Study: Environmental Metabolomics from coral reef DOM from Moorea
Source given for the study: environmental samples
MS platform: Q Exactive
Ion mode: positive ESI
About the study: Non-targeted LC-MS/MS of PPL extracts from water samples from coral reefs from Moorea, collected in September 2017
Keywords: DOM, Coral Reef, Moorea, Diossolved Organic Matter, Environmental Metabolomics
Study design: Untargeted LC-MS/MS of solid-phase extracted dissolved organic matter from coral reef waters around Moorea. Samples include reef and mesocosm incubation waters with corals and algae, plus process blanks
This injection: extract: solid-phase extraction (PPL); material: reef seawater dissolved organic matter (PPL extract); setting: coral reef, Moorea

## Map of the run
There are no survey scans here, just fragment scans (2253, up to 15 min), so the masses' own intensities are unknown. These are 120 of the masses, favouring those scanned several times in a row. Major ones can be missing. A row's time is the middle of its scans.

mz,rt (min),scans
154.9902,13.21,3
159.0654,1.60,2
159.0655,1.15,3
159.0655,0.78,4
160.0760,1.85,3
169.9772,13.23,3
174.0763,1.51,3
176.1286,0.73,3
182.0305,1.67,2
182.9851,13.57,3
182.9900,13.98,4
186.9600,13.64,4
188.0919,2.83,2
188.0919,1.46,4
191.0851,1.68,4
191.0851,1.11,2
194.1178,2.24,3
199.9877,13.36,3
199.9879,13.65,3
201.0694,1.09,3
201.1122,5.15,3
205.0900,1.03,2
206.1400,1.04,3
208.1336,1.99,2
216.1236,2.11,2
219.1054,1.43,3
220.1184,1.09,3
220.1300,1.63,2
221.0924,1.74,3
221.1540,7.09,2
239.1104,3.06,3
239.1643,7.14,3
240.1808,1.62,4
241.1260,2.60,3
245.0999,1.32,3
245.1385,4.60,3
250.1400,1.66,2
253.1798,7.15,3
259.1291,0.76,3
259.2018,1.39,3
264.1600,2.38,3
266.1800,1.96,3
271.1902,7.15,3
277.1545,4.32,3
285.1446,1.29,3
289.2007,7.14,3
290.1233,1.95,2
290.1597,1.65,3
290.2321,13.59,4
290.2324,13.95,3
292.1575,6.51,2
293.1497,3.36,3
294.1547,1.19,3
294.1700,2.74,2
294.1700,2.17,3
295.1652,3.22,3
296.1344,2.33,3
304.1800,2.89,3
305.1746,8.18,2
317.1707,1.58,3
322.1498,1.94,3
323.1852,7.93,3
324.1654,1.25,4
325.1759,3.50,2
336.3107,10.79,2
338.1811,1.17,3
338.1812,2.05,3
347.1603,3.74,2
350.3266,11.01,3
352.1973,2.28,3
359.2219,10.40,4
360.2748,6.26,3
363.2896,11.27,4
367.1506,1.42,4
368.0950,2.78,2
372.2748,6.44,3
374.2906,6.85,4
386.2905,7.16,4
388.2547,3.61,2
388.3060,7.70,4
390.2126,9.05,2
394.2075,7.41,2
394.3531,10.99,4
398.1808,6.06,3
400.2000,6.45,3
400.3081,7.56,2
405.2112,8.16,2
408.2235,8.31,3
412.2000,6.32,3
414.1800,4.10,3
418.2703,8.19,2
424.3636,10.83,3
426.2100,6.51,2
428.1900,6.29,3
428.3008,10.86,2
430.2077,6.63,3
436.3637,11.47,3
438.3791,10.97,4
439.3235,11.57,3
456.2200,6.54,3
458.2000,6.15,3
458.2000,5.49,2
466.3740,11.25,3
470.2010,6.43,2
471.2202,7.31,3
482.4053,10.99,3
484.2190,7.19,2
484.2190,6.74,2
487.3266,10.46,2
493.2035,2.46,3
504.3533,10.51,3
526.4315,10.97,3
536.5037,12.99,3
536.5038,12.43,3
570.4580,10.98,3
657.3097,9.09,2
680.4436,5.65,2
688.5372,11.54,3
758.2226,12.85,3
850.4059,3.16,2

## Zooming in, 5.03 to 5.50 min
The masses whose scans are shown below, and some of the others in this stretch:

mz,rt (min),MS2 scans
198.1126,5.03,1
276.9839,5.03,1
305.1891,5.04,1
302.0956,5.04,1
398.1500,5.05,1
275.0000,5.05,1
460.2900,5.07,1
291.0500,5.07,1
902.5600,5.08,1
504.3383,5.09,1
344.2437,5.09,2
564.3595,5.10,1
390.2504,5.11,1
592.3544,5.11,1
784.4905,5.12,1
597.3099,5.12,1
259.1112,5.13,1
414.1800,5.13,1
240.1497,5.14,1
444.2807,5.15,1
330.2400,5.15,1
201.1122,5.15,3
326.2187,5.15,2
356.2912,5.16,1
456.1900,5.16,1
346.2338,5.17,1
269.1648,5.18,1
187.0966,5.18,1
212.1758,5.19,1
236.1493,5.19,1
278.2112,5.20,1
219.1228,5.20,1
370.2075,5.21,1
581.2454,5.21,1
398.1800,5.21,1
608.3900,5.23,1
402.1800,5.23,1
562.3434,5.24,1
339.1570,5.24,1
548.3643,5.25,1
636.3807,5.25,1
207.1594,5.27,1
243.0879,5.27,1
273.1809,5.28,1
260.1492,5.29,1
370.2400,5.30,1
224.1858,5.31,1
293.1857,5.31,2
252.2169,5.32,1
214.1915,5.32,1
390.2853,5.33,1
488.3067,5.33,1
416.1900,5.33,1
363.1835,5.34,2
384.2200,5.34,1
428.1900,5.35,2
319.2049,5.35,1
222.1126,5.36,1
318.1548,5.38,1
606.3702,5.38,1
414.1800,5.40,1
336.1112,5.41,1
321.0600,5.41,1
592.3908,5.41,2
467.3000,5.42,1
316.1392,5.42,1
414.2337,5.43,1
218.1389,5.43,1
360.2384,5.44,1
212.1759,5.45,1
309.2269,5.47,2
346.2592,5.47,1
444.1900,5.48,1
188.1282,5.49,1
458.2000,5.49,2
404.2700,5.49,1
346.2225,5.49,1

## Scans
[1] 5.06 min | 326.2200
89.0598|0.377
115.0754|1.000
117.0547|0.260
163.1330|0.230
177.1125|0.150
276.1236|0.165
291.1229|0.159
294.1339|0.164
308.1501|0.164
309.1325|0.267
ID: Fragments with one fitting formula: 163.1330 C8H19O3+, 117.0547 C5H9O3+, 115.0754 C6H11O2+, 89.0598 C4H9O2+. Formula: undetermined. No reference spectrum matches.

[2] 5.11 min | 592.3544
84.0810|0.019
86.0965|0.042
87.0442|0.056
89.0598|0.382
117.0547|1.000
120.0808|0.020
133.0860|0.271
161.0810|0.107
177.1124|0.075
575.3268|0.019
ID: Likely COC(=O)COCCOCCOCCOCCOCCOCCOCCOCCOCCOCCOCCO (C25H50O14, [M+NH4]+). Estimated probability 0.74. Class: Carboxylic acids and derivatives.
Possible structures for C25H50O14 [M+NH4]+ (probability): COC(=O)COCCOCCOCCOCCOCCOCCOCCOCCOCCOCCOCCO, p=0.74 | something else, p=0.26
Fragment ions: 87.0442 C4H7O2+ | 89.0598 C4H9O2+ (*CCOCCO) | 117.0547 C5H9O3+ | 133.0860 C6H13O3+ (*CCOCCOCCO) | 161.0810 C7H13O4+ | 177.1124 C8H17O4+ (*CCOCCOCCOCCO)

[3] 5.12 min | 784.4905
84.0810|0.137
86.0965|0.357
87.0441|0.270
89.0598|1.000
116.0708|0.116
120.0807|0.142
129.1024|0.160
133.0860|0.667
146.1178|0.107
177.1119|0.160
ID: Ion formula probably C34H74NO18+. Estimated probability 0.79. Class: Organooxygen compounds.
Fragment ions: 87.0441 C4H7O2+ | 89.0598 C4H9O2+ | 133.0860 C6H13O3+ | 177.1119 C8H17O4+

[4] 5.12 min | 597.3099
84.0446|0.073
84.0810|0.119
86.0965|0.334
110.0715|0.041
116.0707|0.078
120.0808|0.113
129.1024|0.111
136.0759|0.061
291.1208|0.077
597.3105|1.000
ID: Appears at about the same time as scan 2, and together they fit one molecule, C25H50O14, as [M+NH4]+ there and [M+Na]+ here. From this scan alone: Fragments with one fitting formula: 136.0759 C8H10NO+, 129.1024 C6H13N2O+, 120.0808 C8H10N+, 116.0707 C5H10NO2+, 110.0715 C5H8N3+, 86.0965 C5H12N+, 84.0810 C5H10N+, 84.0446 C4H6NO+. Tentative formulas, best first: C23H45N6O12+ 0.23. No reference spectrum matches.

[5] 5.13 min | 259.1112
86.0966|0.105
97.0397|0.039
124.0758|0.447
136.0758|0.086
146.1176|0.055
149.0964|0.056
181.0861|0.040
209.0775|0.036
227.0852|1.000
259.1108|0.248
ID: [M+H]+ of C11H18N2O3S; probably COC(=O)CCCCC1SCC2NC(=O)NC21 or a near isomer. Estimated probability 0.76. Class: Biotin and derivatives.
Possible structures for C11H18N2O3S [M+H]+ (probability): COC(=O)CCCCC1SCC2NC(=O)NC21, p=0.18 | something else, p=0.82
Fragment ions: 86.0966 C5H12N+ | 124.0758 C7H10NO+ | 136.0758 C8H10NO+ | 146.1176 C7H16NO2+ | 149.0964 C10H13O+ | 227.0852 C10H15N2O2S+ | 259.1108 precursor

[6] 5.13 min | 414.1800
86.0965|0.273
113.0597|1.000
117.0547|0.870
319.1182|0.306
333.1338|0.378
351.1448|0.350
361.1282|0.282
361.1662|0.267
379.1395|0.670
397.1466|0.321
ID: Reads as metal adduct ion. Estimated probability 0.67.

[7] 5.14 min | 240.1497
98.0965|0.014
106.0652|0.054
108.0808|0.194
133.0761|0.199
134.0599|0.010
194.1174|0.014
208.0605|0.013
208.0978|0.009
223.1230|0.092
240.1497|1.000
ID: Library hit: Ditolylguanidine; C15H17N3; [M+H]+; Cc1ccccc1NC(=N)Nc1ccccc1C. Belongs to Benzenoids / Benzene and substituted derivatives.
Fragment ions: 106.0652 C7H8N+ (*Nc1ccccc1C) | 108.0808 C7H10N+ (*Nc1ccccc1C) | 133.0761 C8H9N2+ (*C(=N)Nc1ccccc1C) | 223.1230 C15H15N2+ | 240.1497 precursor

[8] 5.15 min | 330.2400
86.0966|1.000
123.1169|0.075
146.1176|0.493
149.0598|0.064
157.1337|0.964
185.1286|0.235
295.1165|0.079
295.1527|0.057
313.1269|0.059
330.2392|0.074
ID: C16H32N3O4+; most likely C16H31N3O4 as [M+H]+. No structure assigned. Estimated probability 0.95. Class: Polypeptides.
Fragment ions: 86.0966 C5H12N+ | 123.1169 C9H15+ | 146.1176 C7H16NO2+ | 149.0598 C9H9O2+ | 157.1337 C8H17N2O+ | 185.1286 C9H17N2O2+ | 330.2392 precursor

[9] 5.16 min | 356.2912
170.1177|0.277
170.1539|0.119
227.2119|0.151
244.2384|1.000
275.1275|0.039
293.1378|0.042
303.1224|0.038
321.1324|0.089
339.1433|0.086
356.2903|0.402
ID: C19H38N3O3+; most likely C19H37N3O3 as [M+H]+. No structure assigned. Estimated probability 0.95.
Fragment ions: 170.1177 C9H16NO2+ | 170.1539 C10H20NO+ | 227.2119 C13H27N2O+ | 244.2384 C13H30N3O+ | 356.2903 precursor

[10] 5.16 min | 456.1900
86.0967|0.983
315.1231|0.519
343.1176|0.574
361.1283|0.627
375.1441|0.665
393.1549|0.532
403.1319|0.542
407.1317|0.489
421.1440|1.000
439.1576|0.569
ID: Ion formula probably C22H31KN3O5+. Another ion of the same compound would help confirm this. Estimated probability 0.57.
Fragment ions: 86.0967 C5H12N+ | 315.1231 C18H19O5+ | 343.1176 C17H22KNO4+• | 361.1283 C17H24KNO5+• | 375.1441 C18H26KNO5+•

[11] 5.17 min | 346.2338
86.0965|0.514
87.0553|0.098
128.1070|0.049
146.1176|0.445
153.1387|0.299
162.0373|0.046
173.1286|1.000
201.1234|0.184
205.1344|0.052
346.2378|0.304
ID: C16H32N3O5+; most likely C16H31N3O5 as [M+H]+. No structure assigned. Estimated probability 0.95.
Fragment ions: 86.0965 C5H12N+ | 87.0553 C3H7N2O+ | 128.1070 C7H14NO+ | 146.1176 C7H16NO2+ | 153.1387 C9H17N2+ | 173.1286 C8H17N2O2+ | 201.1234 C9H17N2O3+ | 346.2378 precursor

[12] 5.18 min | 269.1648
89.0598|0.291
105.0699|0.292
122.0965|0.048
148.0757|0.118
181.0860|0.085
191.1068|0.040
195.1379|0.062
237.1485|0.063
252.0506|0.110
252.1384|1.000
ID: C17H21N2O+; most likely C17H20N2O as [M+H]+. No structure assigned. A better scan would help confirm this. Estimated probability 0.84.
Possible structures for C17H20N2O [M+H]+ (probability): 2-(2-aminoethyl)-N-(2-phenylethyl)benzamide, NCCc1ccccc1C(=O)NCCc1ccccc1, p=0.29 | 2-[2-(aminomethyl)phenyl]-N-(2-phenylethyl)acetamide, NCc1ccccc1CC(=O)NCCc1ccccc1, p=0.03 | something else, p=0.68
Fragment ions: 105.0699 C8H9+ | 122.0965 C8H12N+ | 148.0757 C9H10NO+ | 252.1384 C17H18NO+

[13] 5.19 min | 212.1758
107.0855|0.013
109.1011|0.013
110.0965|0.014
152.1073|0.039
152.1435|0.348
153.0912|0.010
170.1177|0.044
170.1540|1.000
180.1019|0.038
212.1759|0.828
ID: C11H22N3O+; most likely C11H21N3O as [M+H]+. No structure assigned. Estimated probability 0.82.
Fragment ions: 152.1435 C10H18N+ | 170.1540 C10H20NO+ | 212.1759 precursor

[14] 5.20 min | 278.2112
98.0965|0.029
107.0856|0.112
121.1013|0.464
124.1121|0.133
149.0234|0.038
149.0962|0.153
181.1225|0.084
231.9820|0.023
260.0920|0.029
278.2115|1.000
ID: Ion formula C17H28NO2+; adduct and structure open. Estimated probability 0.99.
Fragment ions: 98.0965 C6H12N+ | 107.0856 C8H11+ | 121.1013 C9H13+ | 124.1121 C8H14N+ | 149.0962 C10H13O+ | 181.1225 C11H17O2+ | 278.2115 precursor

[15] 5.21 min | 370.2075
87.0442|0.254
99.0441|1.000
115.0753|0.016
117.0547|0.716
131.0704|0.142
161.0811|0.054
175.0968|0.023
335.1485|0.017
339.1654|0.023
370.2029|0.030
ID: [M+NH4]+ of C15H28O9; a weak lead is COC(=O)CCOCCOCCOCCOCCOCCC(=O)O or something close to it. Estimated probability 0.51. Class: Carboxylic acids and derivatives.
Possible structures for C15H28O9 [M+NH4]+ (probability): COC(=O)CCOCCOCCOCCOCCOCCC(=O)O, p=0.36 | COC(=O)CCOCCOCCOCCOCCOCC(=O)OC, p=0.16 | something else, p=0.48
Fragment ions: 87.0442 C4H7O2+ | 99.0441 C5H7O2+ | 117.0547 C5H9O3+ | 131.0704 C6H11O3+ | 161.0811 C7H13O4+

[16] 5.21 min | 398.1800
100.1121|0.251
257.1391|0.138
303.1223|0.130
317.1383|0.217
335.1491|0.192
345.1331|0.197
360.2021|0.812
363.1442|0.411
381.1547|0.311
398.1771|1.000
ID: Precursor loses NH3 to 381.1547. Fragments with one fitting formula: 100.1121 C6H14N+. Formula: undetermined. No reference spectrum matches.

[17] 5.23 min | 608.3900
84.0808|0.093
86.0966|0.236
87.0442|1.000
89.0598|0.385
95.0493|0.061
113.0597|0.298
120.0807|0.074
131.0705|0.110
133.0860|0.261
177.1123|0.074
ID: Fragments with one fitting formula: 133.0860 C6H13O3+, 131.0705 C6H11O3+, 120.0807 C8H10N+, 113.0597 C6H9O2+, 95.0493 C6H7O+, 89.0598 C4H9O2+, 87.0442 C4H7O2+, 86.0966 C5H12N+, 84.0808 C5H10N+. Tentative formulas, best first: C32H54N3O8+ 0.46. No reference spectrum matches.

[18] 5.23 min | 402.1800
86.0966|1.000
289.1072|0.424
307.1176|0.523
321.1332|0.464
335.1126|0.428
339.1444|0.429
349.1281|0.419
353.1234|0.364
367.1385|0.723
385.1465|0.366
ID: Reads as metal adduct ion. Estimated probability 0.70.

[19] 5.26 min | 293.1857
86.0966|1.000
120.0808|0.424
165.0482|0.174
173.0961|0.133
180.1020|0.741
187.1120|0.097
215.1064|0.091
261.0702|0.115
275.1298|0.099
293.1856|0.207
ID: [M+H]+ of C16H24N2O3; a weak lead is COC(=O)C(Cc1ccccc1)NC(=O)C(N)CC(C)C or something close to it. Estimated probability 0.52. Class: Carboxylic acids and derivatives.
Possible structures for C16H24N2O3 [M+H]+ (probability): COC(=O)C(Cc1ccccc1)NC(=O)C(N)CC(C)C, p=0.39 | something else, p=0.61
Fragment ions: 86.0966 C5H12N+ | 120.0808 C8H10N+ | 173.0961 C12H13O+ | 180.1020 C10H14NO2+ | 187.1120 C13H15O+ | 215.1064 C14H15O2+ | 293.1856 precursor

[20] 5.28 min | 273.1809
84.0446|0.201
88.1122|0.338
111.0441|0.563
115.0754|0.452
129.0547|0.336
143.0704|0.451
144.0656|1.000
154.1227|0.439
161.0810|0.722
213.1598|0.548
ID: Ion formula probably C13H25N2O4+. Estimated probability 0.53.
Fragment ions: 84.0446 C4H6NO+ | 88.1122 C5H14N+ | 111.0441 C6H7O2+ | 115.0754 C6H11O2+ | 129.0547 C6H9O3+ | 143.0704 C7H11O3+ | 144.0656 C6H10NO3+ | 154.1227 C9H16NO+ | 161.0810 C7H13O4+ | 213.1598 C11H21N2O2+

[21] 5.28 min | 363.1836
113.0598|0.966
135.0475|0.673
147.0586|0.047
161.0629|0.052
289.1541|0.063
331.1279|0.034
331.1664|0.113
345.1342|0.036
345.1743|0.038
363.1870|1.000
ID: Fragments with one fitting formula: 113.0598 C6H9O2+. Tentative formulas, best first: C17H31O6S+ 0.25. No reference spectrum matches.

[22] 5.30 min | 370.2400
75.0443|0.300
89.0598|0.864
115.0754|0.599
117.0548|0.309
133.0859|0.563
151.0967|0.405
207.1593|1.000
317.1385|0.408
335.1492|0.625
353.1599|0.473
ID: Fragments with one fitting formula: 151.0967 C6H15O4+, 133.0859 C6H13O3+, 117.0548 C5H9O3+, 115.0754 C6H11O2+, 89.0598 C4H9O2+, 75.0443 C3H7O2+. Formula: undetermined. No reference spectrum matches.

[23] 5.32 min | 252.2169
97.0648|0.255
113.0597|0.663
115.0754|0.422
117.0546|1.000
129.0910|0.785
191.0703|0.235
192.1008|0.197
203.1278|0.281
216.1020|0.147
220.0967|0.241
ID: C12H30NO4+; most likely C12H26O4 as [M+NH4]+. No structure assigned. Estimated probability 0.88. Class: Organooxygen compounds. A better scan would help confirm this.
Fragment ions: 97.0648 C6H9O+ | 113.0597 C6H9O2+ | 115.0754 C6H11O2+ | 117.0546 C5H9O3+ | 129.0910 C7H13O2+

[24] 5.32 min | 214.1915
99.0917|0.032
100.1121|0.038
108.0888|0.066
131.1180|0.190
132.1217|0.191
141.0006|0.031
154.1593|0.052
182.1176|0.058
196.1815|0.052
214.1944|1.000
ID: Precursor loses H2O to 196.1815. Fragments with one fitting formula: 154.1593 C10H20N+, 131.1180 C6H15N2O+, 100.1121 C6H14N+, 99.0917 C5H11N2+. Formula: undetermined. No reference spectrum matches.

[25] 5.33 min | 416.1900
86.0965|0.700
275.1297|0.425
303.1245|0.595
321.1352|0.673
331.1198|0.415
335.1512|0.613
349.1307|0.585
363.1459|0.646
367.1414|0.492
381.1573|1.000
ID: Ion formula probably C19H30NO9+. A better scan would help confirm this.

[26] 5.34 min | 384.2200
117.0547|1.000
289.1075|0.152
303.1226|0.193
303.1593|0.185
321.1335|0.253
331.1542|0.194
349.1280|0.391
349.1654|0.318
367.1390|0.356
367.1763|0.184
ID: Reads as calcium adduct ion (CaC16H39NO4Cl+). Estimated probability 0.64.

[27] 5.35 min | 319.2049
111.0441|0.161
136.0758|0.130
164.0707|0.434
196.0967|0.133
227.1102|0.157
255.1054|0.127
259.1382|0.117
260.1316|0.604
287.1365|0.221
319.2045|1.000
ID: Precursor loses C3H9N to 260.1316. Fragments with one fitting formula: 111.0441 C6H7O2+. Formula: undetermined. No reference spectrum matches.

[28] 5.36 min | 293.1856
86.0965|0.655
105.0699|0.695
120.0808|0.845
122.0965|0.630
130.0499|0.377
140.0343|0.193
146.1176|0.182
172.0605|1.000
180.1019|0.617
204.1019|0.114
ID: Ion formula C16H25N2O3+; adduct and structure open. Estimated probability 0.97. Class: Carboxylic acids and derivatives.
Fragment ions: 86.0965 C5H12N+ | 105.0699 C8H9+ | 120.0808 C8H10N+ | 122.0965 C8H12N+ | 130.0499 C5H8NO3+ | 140.0343 C6H6NO3+ | 146.1176 C7H16NO2+ | 180.1019 C10H14NO2+ | 204.1019 C12H14NO2+

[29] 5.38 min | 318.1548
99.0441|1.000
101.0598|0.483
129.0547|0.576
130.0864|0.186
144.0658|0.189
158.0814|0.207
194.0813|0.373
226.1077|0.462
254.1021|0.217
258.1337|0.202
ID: Ion formula C14H24NO7+; adduct and structure open. Estimated probability 1.00. Class: Carboxylic acids and derivatives.
Fragment ions: 99.0441 C5H7O2+ | 101.0598 C5H9O2+ | 129.0547 C6H9O3+ | 130.0864 C6H12NO2+ | 144.0658 C6H10NO3+ | 158.0814 C7H12NO3+ | 226.1077 C11H16NO4+ | 254.1021 C12H16NO5+ | 258.1337 C12H20NO5+

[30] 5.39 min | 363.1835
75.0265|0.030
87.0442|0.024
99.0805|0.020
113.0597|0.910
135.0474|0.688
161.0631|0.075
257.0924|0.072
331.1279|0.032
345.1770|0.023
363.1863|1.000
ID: Fragments with one fitting formula: 113.0597 C6H9O2+. Tentative formulas, best first: C17H31O6S+ 0.16. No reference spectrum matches.

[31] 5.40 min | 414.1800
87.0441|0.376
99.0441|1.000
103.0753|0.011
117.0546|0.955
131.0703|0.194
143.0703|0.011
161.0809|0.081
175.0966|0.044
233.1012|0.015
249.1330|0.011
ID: Reads as metal adduct ion. A better scan would help confirm this. Estimated probability 0.73.

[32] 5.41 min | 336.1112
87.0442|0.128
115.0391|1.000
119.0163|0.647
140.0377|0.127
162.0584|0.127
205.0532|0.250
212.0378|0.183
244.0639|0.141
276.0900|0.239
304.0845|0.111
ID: C13H22NO7S+; most likely C13H21NO7S as [M+H]+. No structure assigned. Estimated probability 0.98. Class: Carboxylic acids and derivatives.
Possible structures for C13H21NO7S [M+H]+ (probability): COC(=O)CCSCC(NC(=O)CCC(=O)OC)C(=O)OC (in silico), p=0.17 | something else, p=0.83
Fragment ions: 87.0442 C4H7O2+ | 115.0391 C5H7O3+ | 119.0163 C4H7O2S+ | 140.0377 C3H10NO3S+ | 162.0584 C6H12NO2S+ | 205.0532 C8H13O4S+ | 244.0639 C10H14NO4S+ | 276.0900 C11H18NO5S+ | 304.0845 C12H18NO6S+

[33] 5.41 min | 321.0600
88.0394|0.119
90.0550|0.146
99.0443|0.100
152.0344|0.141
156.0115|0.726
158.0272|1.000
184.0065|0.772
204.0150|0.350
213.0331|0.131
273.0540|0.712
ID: Fragments with one fitting formula: 99.0443 C5H7O2+, 90.0550 C3H8NO2+, 88.0394 C3H6NO2+. Formula: undetermined. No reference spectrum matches.

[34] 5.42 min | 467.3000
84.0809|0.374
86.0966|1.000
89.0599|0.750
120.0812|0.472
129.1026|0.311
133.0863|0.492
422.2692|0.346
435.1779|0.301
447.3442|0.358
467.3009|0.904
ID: Fragments with one fitting formula: 133.0863 C6H13O3+, 129.1026 C6H13N2O+, 120.0812 C8H10N+, 89.0599 C4H9O2+, 86.0966 C5H12N+, 84.0809 C5H10N+. Formula: undetermined. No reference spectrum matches.

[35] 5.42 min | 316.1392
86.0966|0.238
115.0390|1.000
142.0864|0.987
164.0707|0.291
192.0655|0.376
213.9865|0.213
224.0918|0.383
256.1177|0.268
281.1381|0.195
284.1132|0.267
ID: Ion formula probably C14H22NO7+. Estimated probability 0.88.
Fragment ions: 86.0966 C5H12N+ | 115.0390 C5H7O3+ | 142.0864 C7H12NO2+ | 164.0707 C9H10NO2+ | 224.0918 C11H14NO4+ | 256.1177 C12H18NO5+ | 284.1132 C13H18NO6+

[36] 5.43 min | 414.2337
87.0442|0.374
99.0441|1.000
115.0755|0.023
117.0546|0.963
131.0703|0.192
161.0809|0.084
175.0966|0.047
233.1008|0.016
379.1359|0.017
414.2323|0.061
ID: C17H36NO10+; most likely C17H32O10 as [M+NH4]+. No structure assigned. Estimated probability 0.98.
Possible structures for C17H32O10 [M+NH4]+ (probability): COC(=O)CCOCCOCCOCCOCCOCCOCCC(=O)O, p=0.22 | COC(=O)CCOCCOCCOCCOCCOCCOCC(=O)OC, p=0.10 | something else, p=0.68
Fragment ions: 87.0442 C4H7O2+ | 99.0441 C5H7O2+ | 117.0546 C5H9O3+ | 131.0703 C6H11O3+ | 161.0809 C7H13O4+ | 175.0966 C8H15O4+ | 414.2323 precursor

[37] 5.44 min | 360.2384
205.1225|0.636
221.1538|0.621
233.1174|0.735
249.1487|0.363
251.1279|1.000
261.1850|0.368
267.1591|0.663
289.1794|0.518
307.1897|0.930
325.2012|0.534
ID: C18H34NO6+; most likely C18H30O6 as [M+NH4]+. No structure assigned. Estimated probability 0.98.
Fragment ions: 249.1487 C15H21O3+ | 261.1850 C17H25O2+ | 267.1591 C15H23O4+ | 289.1794 C18H25O3+ | 307.1897 C18H27O4+ | 325.2012 C18H29O5+

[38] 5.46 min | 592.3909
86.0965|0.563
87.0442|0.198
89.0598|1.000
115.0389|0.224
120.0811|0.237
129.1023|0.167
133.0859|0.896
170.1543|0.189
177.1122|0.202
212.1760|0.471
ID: Ion formula probably C26H58NO13+. Estimated probability 0.74.
Fragment ions: 87.0442 C4H7O2+ | 89.0598 C4H9O2+ | 115.0389 C5H7O3+ | 133.0859 C6H13O3+ | 170.1543 C10H20NO+ | 177.1122 C8H17O4+

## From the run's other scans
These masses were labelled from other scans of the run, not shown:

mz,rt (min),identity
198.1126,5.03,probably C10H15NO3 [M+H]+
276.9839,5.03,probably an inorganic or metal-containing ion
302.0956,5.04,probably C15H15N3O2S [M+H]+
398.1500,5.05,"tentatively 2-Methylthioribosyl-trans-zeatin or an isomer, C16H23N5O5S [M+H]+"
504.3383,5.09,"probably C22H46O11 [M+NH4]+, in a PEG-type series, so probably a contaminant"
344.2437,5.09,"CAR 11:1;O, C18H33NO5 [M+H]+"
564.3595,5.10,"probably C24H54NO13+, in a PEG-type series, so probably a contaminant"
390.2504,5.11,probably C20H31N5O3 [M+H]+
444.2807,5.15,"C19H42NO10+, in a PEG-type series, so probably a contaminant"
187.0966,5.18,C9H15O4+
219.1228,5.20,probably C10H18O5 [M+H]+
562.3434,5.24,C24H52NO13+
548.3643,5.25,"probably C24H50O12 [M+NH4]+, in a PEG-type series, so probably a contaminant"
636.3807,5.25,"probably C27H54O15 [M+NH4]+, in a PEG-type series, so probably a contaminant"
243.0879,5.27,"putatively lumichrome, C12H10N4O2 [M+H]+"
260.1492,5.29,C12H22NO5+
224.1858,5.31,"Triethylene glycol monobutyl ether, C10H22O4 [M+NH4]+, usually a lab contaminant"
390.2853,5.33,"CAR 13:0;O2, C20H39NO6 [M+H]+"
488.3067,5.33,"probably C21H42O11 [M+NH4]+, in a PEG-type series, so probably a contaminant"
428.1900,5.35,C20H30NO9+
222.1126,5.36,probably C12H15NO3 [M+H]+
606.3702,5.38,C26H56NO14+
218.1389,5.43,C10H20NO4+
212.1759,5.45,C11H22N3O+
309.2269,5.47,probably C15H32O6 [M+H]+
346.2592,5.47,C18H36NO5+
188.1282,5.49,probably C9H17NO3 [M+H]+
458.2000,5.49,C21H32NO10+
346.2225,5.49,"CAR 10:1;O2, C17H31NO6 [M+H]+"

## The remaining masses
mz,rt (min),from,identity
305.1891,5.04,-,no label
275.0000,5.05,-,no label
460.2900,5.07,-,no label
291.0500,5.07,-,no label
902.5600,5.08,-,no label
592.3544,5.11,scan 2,"likely COC(=O)COCCOCCOCCOCCOCCOCCOCCOCCOCCOCCOCCO, C25H50O14 [M+NH4]+, usually a lab contaminant"
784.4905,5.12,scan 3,tentatively C34H74NO18+
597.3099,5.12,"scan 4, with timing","probably [M+Na]+ of the molecule that gives 592.3544 (likely COC(=O)COCCOCCOCCOCCOCCOCCOCCOCCOCCOCCOCCO), usually a lab contaminant"
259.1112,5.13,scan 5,"likely COC(=O)CCCCC1SCC2NC(=O)NC21 or an isomer, C11H18N2O3S [M+H]+"
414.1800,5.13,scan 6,probably a metal adduct ion
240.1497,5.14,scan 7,"putatively Ditolylguanidine, C15H17N3 [M+H]+, usually a lab contaminant"
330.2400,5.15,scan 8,probably C16H31N3O4 [M+H]+
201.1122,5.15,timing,probably [M+H-H2O]+ of the molecule that gives 219.1228 (C10H18O5)
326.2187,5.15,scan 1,no label
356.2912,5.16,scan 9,probably C19H37N3O3 [M+H]+
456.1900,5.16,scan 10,tentatively C22H31KN3O5+
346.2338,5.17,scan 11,probably C16H31N3O5 [M+H]+
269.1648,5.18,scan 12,probably C17H20N2O [M+H]+
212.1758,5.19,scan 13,probably C11H21N3O [M+H]+
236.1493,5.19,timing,probably [M+NH4]+ of the molecule that gives 219.1228 (C10H18O5)
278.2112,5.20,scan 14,C17H28NO2+
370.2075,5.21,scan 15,"tentatively COC(=O)CCOCCOCCOCCOCCOCCC(=O)O or an isomer, C15H28O9 [M+NH4]+, usually a lab contaminant"
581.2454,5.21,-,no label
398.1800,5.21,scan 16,no label
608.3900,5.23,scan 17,no label
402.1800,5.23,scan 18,probably a metal adduct ion
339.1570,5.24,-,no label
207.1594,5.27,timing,"probably [M+H]+ of the molecule that gives 224.1858 (Triethylene glycol monobutyl ether), usually a lab contaminant"
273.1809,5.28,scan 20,tentatively C13H25N2O4+
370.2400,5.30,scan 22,no label
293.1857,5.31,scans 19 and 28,"tentatively COC(=O)C(Cc1ccccc1)NC(=O)C(N)CC(C)C or an isomer, C16H24N2O3 [M+H]+"
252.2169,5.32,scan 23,probably C12H26O4 [M+NH4]+
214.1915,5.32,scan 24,no label
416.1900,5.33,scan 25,tentatively C19H30NO9+
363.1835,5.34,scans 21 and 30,no label
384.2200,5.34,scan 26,probably a calcium adduct ion
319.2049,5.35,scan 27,no label
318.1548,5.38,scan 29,C14H24NO7+
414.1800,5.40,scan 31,probably a metal adduct ion
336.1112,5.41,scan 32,probably C13H21NO7S [M+H]+
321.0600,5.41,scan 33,no label
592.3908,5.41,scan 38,"tentatively C26H58NO13+, in a PEG-type series, so probably a contaminant"
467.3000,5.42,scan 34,no label
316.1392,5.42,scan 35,tentatively C14H22NO7+
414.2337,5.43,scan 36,"probably C17H32O10 [M+NH4]+, in a PEG-type series, so probably a contaminant"
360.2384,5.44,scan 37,probably C18H30O6 [M+NH4]+
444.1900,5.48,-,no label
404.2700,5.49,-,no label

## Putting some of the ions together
- At 5.11 min, 2 masses probably come from one molecule, likely COC(=O)COCCOCCOCCOCCOCCOCCOCCOCCOCCOCCOCCO (C25H50O14), usually a lab contaminant: 592.3544 [M+NH4]+ and 597.3099 [M+Na]+.
- At 5.20 min, 3 masses probably come from one molecule, C10H18O5: 219.1228 [M+H]+, 236.1493 [M+NH4]+ and 201.1122 [M+H-H2O]+.
- At 5.31 min, 2 masses probably come from one molecule, Triethylene glycol monobutyl ether (C10H22O4), usually a lab contaminant: 224.1858 [M+NH4]+ and 207.1594 [M+H]+.